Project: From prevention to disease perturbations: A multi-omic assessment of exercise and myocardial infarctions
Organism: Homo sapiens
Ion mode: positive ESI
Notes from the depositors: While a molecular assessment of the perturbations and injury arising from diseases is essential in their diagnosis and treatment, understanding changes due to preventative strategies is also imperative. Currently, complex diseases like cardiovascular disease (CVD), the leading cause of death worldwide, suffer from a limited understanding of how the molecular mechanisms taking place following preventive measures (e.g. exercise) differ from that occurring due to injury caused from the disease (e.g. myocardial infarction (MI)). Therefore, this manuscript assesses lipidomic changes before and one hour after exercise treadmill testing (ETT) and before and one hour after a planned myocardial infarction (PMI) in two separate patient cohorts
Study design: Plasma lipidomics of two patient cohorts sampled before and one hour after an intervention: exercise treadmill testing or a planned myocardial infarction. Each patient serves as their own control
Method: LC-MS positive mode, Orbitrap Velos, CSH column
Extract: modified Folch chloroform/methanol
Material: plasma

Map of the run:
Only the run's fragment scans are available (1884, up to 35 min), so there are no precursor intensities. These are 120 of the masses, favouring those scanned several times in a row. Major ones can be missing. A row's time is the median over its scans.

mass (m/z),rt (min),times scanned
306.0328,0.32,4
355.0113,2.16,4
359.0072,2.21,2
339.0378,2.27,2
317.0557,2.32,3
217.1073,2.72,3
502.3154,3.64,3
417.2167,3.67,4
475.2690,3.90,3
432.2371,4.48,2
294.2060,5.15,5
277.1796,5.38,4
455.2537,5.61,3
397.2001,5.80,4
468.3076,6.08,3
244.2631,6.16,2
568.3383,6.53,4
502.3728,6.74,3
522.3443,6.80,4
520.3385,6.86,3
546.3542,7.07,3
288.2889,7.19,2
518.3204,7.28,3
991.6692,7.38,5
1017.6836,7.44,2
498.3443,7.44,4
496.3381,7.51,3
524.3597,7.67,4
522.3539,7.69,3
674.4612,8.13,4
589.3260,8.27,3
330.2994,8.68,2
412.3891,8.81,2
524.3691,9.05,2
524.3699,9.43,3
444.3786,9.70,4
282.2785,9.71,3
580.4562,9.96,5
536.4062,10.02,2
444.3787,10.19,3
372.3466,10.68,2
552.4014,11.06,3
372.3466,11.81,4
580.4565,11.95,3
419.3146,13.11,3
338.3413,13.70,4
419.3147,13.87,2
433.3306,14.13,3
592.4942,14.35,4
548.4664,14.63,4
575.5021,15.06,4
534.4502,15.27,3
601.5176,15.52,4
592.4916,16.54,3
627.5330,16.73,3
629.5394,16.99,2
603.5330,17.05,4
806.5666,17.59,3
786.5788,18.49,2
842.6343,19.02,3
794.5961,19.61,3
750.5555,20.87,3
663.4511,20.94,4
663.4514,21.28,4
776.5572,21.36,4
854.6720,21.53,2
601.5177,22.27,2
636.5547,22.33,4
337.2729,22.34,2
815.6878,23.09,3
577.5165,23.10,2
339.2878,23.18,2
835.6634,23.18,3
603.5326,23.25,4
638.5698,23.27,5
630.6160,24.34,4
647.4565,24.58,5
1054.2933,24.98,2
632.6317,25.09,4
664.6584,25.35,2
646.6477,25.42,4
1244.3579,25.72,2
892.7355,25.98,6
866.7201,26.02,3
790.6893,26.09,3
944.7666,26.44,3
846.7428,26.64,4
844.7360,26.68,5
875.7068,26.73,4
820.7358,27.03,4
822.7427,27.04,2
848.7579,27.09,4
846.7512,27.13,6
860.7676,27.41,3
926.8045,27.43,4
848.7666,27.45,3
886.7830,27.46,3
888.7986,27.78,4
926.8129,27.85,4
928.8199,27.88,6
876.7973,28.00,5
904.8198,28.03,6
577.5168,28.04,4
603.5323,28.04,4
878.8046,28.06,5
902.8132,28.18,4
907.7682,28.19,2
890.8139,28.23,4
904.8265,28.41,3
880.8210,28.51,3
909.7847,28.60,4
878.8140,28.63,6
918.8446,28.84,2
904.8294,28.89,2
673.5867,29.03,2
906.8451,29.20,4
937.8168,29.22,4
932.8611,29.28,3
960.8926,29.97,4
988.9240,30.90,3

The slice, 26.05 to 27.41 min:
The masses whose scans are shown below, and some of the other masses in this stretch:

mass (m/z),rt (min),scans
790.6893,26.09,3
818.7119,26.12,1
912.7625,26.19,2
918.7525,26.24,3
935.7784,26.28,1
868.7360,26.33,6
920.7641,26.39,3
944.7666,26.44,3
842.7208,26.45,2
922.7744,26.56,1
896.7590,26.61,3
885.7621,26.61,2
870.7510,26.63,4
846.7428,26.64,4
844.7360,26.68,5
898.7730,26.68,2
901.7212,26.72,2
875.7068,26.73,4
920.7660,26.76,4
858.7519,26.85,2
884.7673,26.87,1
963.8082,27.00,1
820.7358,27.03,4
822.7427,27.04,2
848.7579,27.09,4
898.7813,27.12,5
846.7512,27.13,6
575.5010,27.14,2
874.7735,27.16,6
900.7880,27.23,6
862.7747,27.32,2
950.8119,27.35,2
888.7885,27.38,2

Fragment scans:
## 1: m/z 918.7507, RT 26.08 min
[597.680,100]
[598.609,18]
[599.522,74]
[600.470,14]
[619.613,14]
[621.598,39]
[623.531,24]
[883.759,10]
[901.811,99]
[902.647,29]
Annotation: Ion formula probably C59H100NO6+.

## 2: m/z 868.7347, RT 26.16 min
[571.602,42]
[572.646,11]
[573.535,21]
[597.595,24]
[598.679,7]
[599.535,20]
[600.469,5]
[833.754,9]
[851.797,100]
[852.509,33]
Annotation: Ion formula probably C55H98NO6+. Much of the strong signal is not assigned to this ion.

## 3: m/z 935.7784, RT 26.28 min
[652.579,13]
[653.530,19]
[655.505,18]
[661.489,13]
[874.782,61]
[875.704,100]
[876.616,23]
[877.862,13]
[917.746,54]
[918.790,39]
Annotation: Ion formula probably C59H103N2O6+. Another ion of the same compound would help confirm this.

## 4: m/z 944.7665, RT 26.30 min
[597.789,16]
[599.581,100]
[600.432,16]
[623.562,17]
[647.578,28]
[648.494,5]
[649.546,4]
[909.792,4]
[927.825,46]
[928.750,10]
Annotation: Ion formula probably C61H102NO6+. A better scan would help confirm this.
Peak formulas, by exact mass: 647.578 C45H75O2+; 623.562 C39H75O5+

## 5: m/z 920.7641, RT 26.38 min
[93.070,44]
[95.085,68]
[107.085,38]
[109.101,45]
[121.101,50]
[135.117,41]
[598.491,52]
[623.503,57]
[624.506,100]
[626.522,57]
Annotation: Lipid: TG 56:8 (C59H98O6, [M+NH4]+).
Peak formulas, by exact mass: 623.503 C41H67O4+; 135.117 C10H15+; 121.101 C9H13+; 109.101 C8H13+; 107.085 C8H11+; 95.085 C7H11+; 93.070 C7H9+

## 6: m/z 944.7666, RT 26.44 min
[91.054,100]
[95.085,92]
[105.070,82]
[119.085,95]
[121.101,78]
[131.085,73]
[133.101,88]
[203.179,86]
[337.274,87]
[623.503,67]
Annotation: Ion formula probably C61H102NO6+.
Peak formulas, by exact mass: 623.503 C41H67O4+; 337.274 C21H37O3+; 203.179 C15H23+; 133.101 C10H13+; 131.085 C10H11+; 121.101 C9H13+; 119.085 C9H11+; 105.070 C8H9+; 95.085 C7H11+; 91.054 C7H7+

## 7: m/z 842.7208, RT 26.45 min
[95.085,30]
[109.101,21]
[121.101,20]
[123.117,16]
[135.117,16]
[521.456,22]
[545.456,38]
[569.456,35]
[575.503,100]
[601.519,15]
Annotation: Level 3: TG 50:5 | C53H92O6 | [M+NH4]+.
Peak formulas, by exact mass: 601.519 C39H69O4+; 575.503 C37H67O4+; 569.456 C37H61O4+; 545.456 C35H61O4+; 521.456 C33H61O4+; 135.117 C10H15+; 123.117 C9H15+; 121.101 C9H13+; 109.101 C8H13+; 95.085 C7H11+

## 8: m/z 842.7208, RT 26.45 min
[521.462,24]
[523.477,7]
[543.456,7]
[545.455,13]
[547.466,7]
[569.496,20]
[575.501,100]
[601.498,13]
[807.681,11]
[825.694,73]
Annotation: Ion C53H96NO6+, likely [M+NH4]+ of C53H92O6; structure open.
Peak formulas, by exact mass: 825.694 C53H93O6+; 575.501 C37H67O4+; 545.455 C35H61O4+

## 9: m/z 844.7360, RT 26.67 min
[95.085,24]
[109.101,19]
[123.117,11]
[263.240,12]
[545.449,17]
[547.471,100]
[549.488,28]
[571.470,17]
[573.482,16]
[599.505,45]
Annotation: Level 3: TG 50:4 | C53H94O6 | [M+NH4]+. Only the total of carbons and double bonds is known.
Peak formulas, by exact mass: 599.505 C39H67O4+; 571.470 C37H63O4+; 549.488 C35H65O4+; 547.471 C35H63O4+; 123.117 C9H15+; 109.101 C8H13+; 95.085 C7H11+

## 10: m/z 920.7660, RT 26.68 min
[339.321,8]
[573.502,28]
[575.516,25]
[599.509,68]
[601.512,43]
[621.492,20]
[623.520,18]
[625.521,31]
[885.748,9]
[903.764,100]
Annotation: Ion formula C59H102NO6+; adduct and structure open.
Peak formulas, by exact mass: 903.764 C59H101NO5+•; 625.521 C41H69O4+; 575.516 C41H67O+; 573.502 C41H65O+

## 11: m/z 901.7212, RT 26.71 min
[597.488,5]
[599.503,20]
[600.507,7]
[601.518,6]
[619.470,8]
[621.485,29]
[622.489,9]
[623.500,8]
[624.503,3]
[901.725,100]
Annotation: Ion formula probably C57H98NaO6+.
Peak formulas, by exact mass: 901.725 C57H98NaO6+ (precursor); 597.488 C39H65O4+

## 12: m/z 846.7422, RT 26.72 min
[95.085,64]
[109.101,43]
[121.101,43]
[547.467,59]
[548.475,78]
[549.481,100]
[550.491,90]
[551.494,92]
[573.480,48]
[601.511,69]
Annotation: Ion formula C53H98NO6+; adduct and structure open. What was isolated is the M+2 isotope of that ion.

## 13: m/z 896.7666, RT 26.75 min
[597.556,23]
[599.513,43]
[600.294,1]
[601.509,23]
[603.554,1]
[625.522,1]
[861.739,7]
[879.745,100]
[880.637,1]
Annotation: Ion formula C57H102NO6+; adduct and structure open.
Peak formulas, by exact mass: 879.745 C57H99O6+; 601.509 C38H67NO4+•

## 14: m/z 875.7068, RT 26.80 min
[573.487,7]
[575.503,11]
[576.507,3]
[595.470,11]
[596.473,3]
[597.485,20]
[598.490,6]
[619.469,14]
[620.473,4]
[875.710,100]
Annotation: Ion C55H96NaO6+, likely [M+Na]+ of C55H96O6; structure open.
Peak formulas, by exact mass: 875.710 C55H96NaO6+ (precursor); 619.469 C39H64NaO4+

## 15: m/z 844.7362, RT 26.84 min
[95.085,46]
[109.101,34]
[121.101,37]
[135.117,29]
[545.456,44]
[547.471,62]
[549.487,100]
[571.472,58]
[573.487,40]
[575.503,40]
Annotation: [M+NH4]+ of TG 50:4, C53H94O6 (rule-based lipid annotation). Sum composition; the individual chains are not resolved.
Peak formulas, by exact mass: 575.503 C37H67O4+; 573.487 C37H65O4+; 571.472 C37H63O4+; 549.487 C35H65O4+; 547.471 C35H63O4+; 545.456 C35H61O4+; 135.117 C10H15+; 121.101 C9H13+; 109.101 C8H13+; 95.085 C7H11+

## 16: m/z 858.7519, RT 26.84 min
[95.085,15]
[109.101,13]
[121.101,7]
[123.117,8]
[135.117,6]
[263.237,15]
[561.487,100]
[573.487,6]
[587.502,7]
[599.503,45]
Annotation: Level 3: TG 51:4 | C54H96O6 | [M+NH4]+.
Peak formulas, by exact mass: 599.503 C39H67O4+; 587.502 C38H67O4+; 573.487 C37H65O4+; 561.487 C36H65O4+; 263.237 C18H31O+; 135.117 C10H15+; 123.117 C9H15+; 121.101 C9H13+; 109.101 C8H13+; 95.085 C7H11+

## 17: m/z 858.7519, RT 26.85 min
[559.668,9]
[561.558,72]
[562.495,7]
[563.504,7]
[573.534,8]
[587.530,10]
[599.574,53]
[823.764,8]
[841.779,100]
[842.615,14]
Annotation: Ion formula C54H100NO6+; adduct and structure open. Likely class: Glycerolipids. A better scan would help confirm this.
Peak formulas, by exact mass: 599.574 C41H75O2+; 563.504 C36H67O4+; 561.558 C38H73O2+

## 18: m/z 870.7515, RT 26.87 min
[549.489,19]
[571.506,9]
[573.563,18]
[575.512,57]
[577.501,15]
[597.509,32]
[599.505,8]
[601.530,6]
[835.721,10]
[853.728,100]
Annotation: Ion formula C55H100NO6+; adduct and structure open. Likely class: Glycerolipids.
Peak formulas, by exact mass: 853.728 C55H97O6+; 599.505 C39H67O4+; 597.509 C36H69O6+; 571.506 C38H67O3+; 549.489 C35H65O4+

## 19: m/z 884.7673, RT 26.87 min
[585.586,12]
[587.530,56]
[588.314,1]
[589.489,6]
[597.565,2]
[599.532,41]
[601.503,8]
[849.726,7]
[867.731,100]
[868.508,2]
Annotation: Ion formula probably C56H102NO6+. A better scan would help confirm this.

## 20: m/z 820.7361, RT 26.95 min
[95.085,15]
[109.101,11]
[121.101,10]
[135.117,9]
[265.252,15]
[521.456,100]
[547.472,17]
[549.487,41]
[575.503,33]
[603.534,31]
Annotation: Level 3: TG 48:2 | C51H94O6 | [M+NH4]+.
Peak formulas, by exact mass: 603.534 C39H71O4+; 575.503 C37H67O4+; 549.487 C35H65O4+; 547.472 C35H63O4+; 521.456 C33H61O4+; 265.252 C18H33O+; 135.117 C10H15+; 121.101 C9H13+; 109.101 C8H13+; 95.085 C7H11+

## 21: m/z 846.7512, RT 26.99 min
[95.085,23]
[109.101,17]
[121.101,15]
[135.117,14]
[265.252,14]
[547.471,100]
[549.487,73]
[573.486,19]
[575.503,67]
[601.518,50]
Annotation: Lipid: TG 50:3 (C53H96O6, [M+NH4]+).
Peak formulas, by exact mass: 601.518 C39H69O4+; 575.503 C37H67O4+; 573.486 C37H65O4+; 549.487 C35H65O4+; 547.471 C35H63O4+; 265.252 C18H33O+; 135.117 C10H15+; 121.101 C9H13+; 109.101 C8H13+; 95.085 C7H11+

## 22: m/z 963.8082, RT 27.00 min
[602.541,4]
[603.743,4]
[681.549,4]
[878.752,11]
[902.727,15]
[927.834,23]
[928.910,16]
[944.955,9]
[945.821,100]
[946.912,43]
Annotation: Ion formula probably C61H107N2O6+. Another ion of the same compound would help confirm this. Much of the strong signal is not assigned to this ion.

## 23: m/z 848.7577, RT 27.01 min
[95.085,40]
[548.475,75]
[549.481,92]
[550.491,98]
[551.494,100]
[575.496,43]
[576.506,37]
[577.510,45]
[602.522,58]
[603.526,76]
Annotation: Ion formula C53H100NO6+; adduct and structure open. What was isolated is the M+2 isotope of that ion.

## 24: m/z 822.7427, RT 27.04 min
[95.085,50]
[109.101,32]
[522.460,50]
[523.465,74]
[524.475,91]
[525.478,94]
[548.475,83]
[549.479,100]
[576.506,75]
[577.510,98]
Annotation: Ion formula C51H98NO6+; adduct and structure open. What was isolated is the M+2 isotope of that ion.

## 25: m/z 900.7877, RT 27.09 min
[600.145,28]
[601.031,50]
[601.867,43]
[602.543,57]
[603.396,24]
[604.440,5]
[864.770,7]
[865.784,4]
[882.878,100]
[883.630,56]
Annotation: Ion formula probably C57H104NO6+. What was isolated is the M+2 isotope of that ion.

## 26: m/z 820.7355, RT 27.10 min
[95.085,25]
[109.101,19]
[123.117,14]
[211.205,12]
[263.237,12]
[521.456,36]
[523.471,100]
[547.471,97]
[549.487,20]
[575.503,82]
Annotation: [M+NH4]+ of TG 48:2, C51H94O6 (rule-based lipid annotation).
Peak formulas, by exact mass: 575.503 C37H67O4+; 549.487 C35H65O4+; 547.471 C35H63O4+; 523.471 C33H63O4+; 521.456 C33H61O4+; 263.237 C18H31O+; 211.205 C14H27O+; 123.117 C9H15+; 109.101 C8H13+; 95.085 C7H11+

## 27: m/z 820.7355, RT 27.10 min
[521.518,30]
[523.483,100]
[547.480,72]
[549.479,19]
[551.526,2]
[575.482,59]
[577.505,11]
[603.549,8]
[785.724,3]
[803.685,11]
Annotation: Ion formula C51H98NO6+; adduct and structure open.

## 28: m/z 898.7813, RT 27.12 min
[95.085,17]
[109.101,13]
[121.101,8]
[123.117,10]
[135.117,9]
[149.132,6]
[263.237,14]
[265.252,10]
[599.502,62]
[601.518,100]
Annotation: [M+NH4]+ of TG 54:5, C57H100O6 (rule-based lipid annotation).
Peak formulas, by exact mass: 601.518 C39H69O4+; 599.502 C39H67O4+; 265.252 C18H33O+; 263.237 C18H31O+; 149.132 C11H17+; 135.117 C10H15+; 123.117 C9H15+; 121.101 C9H13+; 109.101 C8H13+; 95.085 C7H11+

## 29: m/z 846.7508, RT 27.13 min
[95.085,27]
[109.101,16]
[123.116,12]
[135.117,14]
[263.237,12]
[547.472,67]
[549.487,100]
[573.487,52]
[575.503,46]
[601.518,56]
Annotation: triacylglycerol; TG 50:3; C53H96O6; [M+NH4]+.
Peak formulas, by exact mass: 601.518 C39H69O4+; 575.503 C37H67O4+; 573.487 C37H65O4+; 549.487 C35H65O4+; 547.472 C35H63O4+; 263.237 C18H31O+; 135.117 C10H15+; 123.116 C9H15+; 109.101 C8H13+; 95.085 C7H11+

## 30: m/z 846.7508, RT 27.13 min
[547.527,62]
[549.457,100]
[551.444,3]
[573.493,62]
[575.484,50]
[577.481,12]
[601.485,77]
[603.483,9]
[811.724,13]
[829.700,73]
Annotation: Ion formula C53H100NO6+; adduct and structure open. Much of the strong signal is not assigned to this ion.

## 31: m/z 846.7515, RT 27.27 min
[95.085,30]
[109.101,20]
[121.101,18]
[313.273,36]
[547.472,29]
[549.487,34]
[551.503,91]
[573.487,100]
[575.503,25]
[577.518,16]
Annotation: Lipid: TG 50:3 (C53H96O6, [M+NH4]+).
Peak formulas, by exact mass: 577.518 C37H69O4+; 575.503 C37H67O4+; 573.487 C37H65O4+; 551.503 C35H67O4+; 549.487 C35H65O4+; 547.472 C35H63O4+; 313.273 C19H37O3+; 121.101 C9H13+; 109.101 C8H13+; 95.085 C7H11+

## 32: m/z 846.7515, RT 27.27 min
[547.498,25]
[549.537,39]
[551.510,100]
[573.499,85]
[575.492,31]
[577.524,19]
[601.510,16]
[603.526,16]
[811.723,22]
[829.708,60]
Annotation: Ion formula probably C53H100NO6+.

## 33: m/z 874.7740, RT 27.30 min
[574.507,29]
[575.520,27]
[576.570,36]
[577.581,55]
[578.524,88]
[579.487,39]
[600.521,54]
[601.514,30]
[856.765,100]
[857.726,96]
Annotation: Ion formula probably C55H102NO6+. What was isolated is the M+2 isotope of that ion.

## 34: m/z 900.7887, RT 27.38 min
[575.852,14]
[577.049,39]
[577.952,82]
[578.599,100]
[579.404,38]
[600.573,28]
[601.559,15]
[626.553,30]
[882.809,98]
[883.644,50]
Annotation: Ion formula probably C57H104NO6+. What was isolated is the M+2 isotope of that ion.

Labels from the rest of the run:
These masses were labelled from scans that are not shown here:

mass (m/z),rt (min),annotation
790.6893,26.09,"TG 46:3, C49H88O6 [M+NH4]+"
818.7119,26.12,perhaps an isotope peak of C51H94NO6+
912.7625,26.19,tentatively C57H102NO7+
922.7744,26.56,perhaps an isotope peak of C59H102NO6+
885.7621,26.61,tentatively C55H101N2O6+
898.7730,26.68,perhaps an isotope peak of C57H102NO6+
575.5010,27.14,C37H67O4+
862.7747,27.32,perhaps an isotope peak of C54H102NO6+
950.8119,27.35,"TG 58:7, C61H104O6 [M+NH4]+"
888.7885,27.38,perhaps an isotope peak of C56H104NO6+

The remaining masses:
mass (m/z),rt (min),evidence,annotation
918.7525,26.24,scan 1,tentatively C59H100NO6+
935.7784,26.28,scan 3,tentatively C59H103N2O6+
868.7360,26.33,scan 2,tentatively C55H98NO6+ (the spectrum may be mixed)
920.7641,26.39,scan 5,"TG 56:8, C59H98O6 [M+NH4]+"
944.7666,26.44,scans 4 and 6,tentatively C61H102NO6+
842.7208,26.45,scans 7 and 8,"TG 50:5, C53H92O6 [M+NH4]+"
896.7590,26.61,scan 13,C57H102NO6+
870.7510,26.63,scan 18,C55H100NO6+
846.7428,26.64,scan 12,perhaps an isotope peak of C53H98NO6+
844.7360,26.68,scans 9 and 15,"TG 50:4, C53H94O6 [M+NH4]+"
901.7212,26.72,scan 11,tentatively C57H98NaO6+
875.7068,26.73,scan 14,probably C55H96O6 [M+Na]+
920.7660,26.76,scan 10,C59H102NO6+
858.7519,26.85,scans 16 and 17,"TG 51:4, C54H96O6 [M+NH4]+"
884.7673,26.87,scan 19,tentatively C56H102NO6+
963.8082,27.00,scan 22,tentatively C61H107N2O6+ (the spectrum may be mixed)
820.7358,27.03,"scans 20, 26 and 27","TG 48:2, C51H94O6 [M+NH4]+"
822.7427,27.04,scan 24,perhaps an isotope peak of C51H98NO6+
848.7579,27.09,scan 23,perhaps an isotope peak of C53H100NO6+
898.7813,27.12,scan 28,"TG 54:5, C57H100O6 [M+NH4]+"
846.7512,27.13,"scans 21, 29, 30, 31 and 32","TG 50:3, C53H96O6 [M+NH4]+"
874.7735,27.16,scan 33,perhaps an isotope peak of C55H102NO6+
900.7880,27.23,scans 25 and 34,perhaps an isotope peak of C57H104NO6+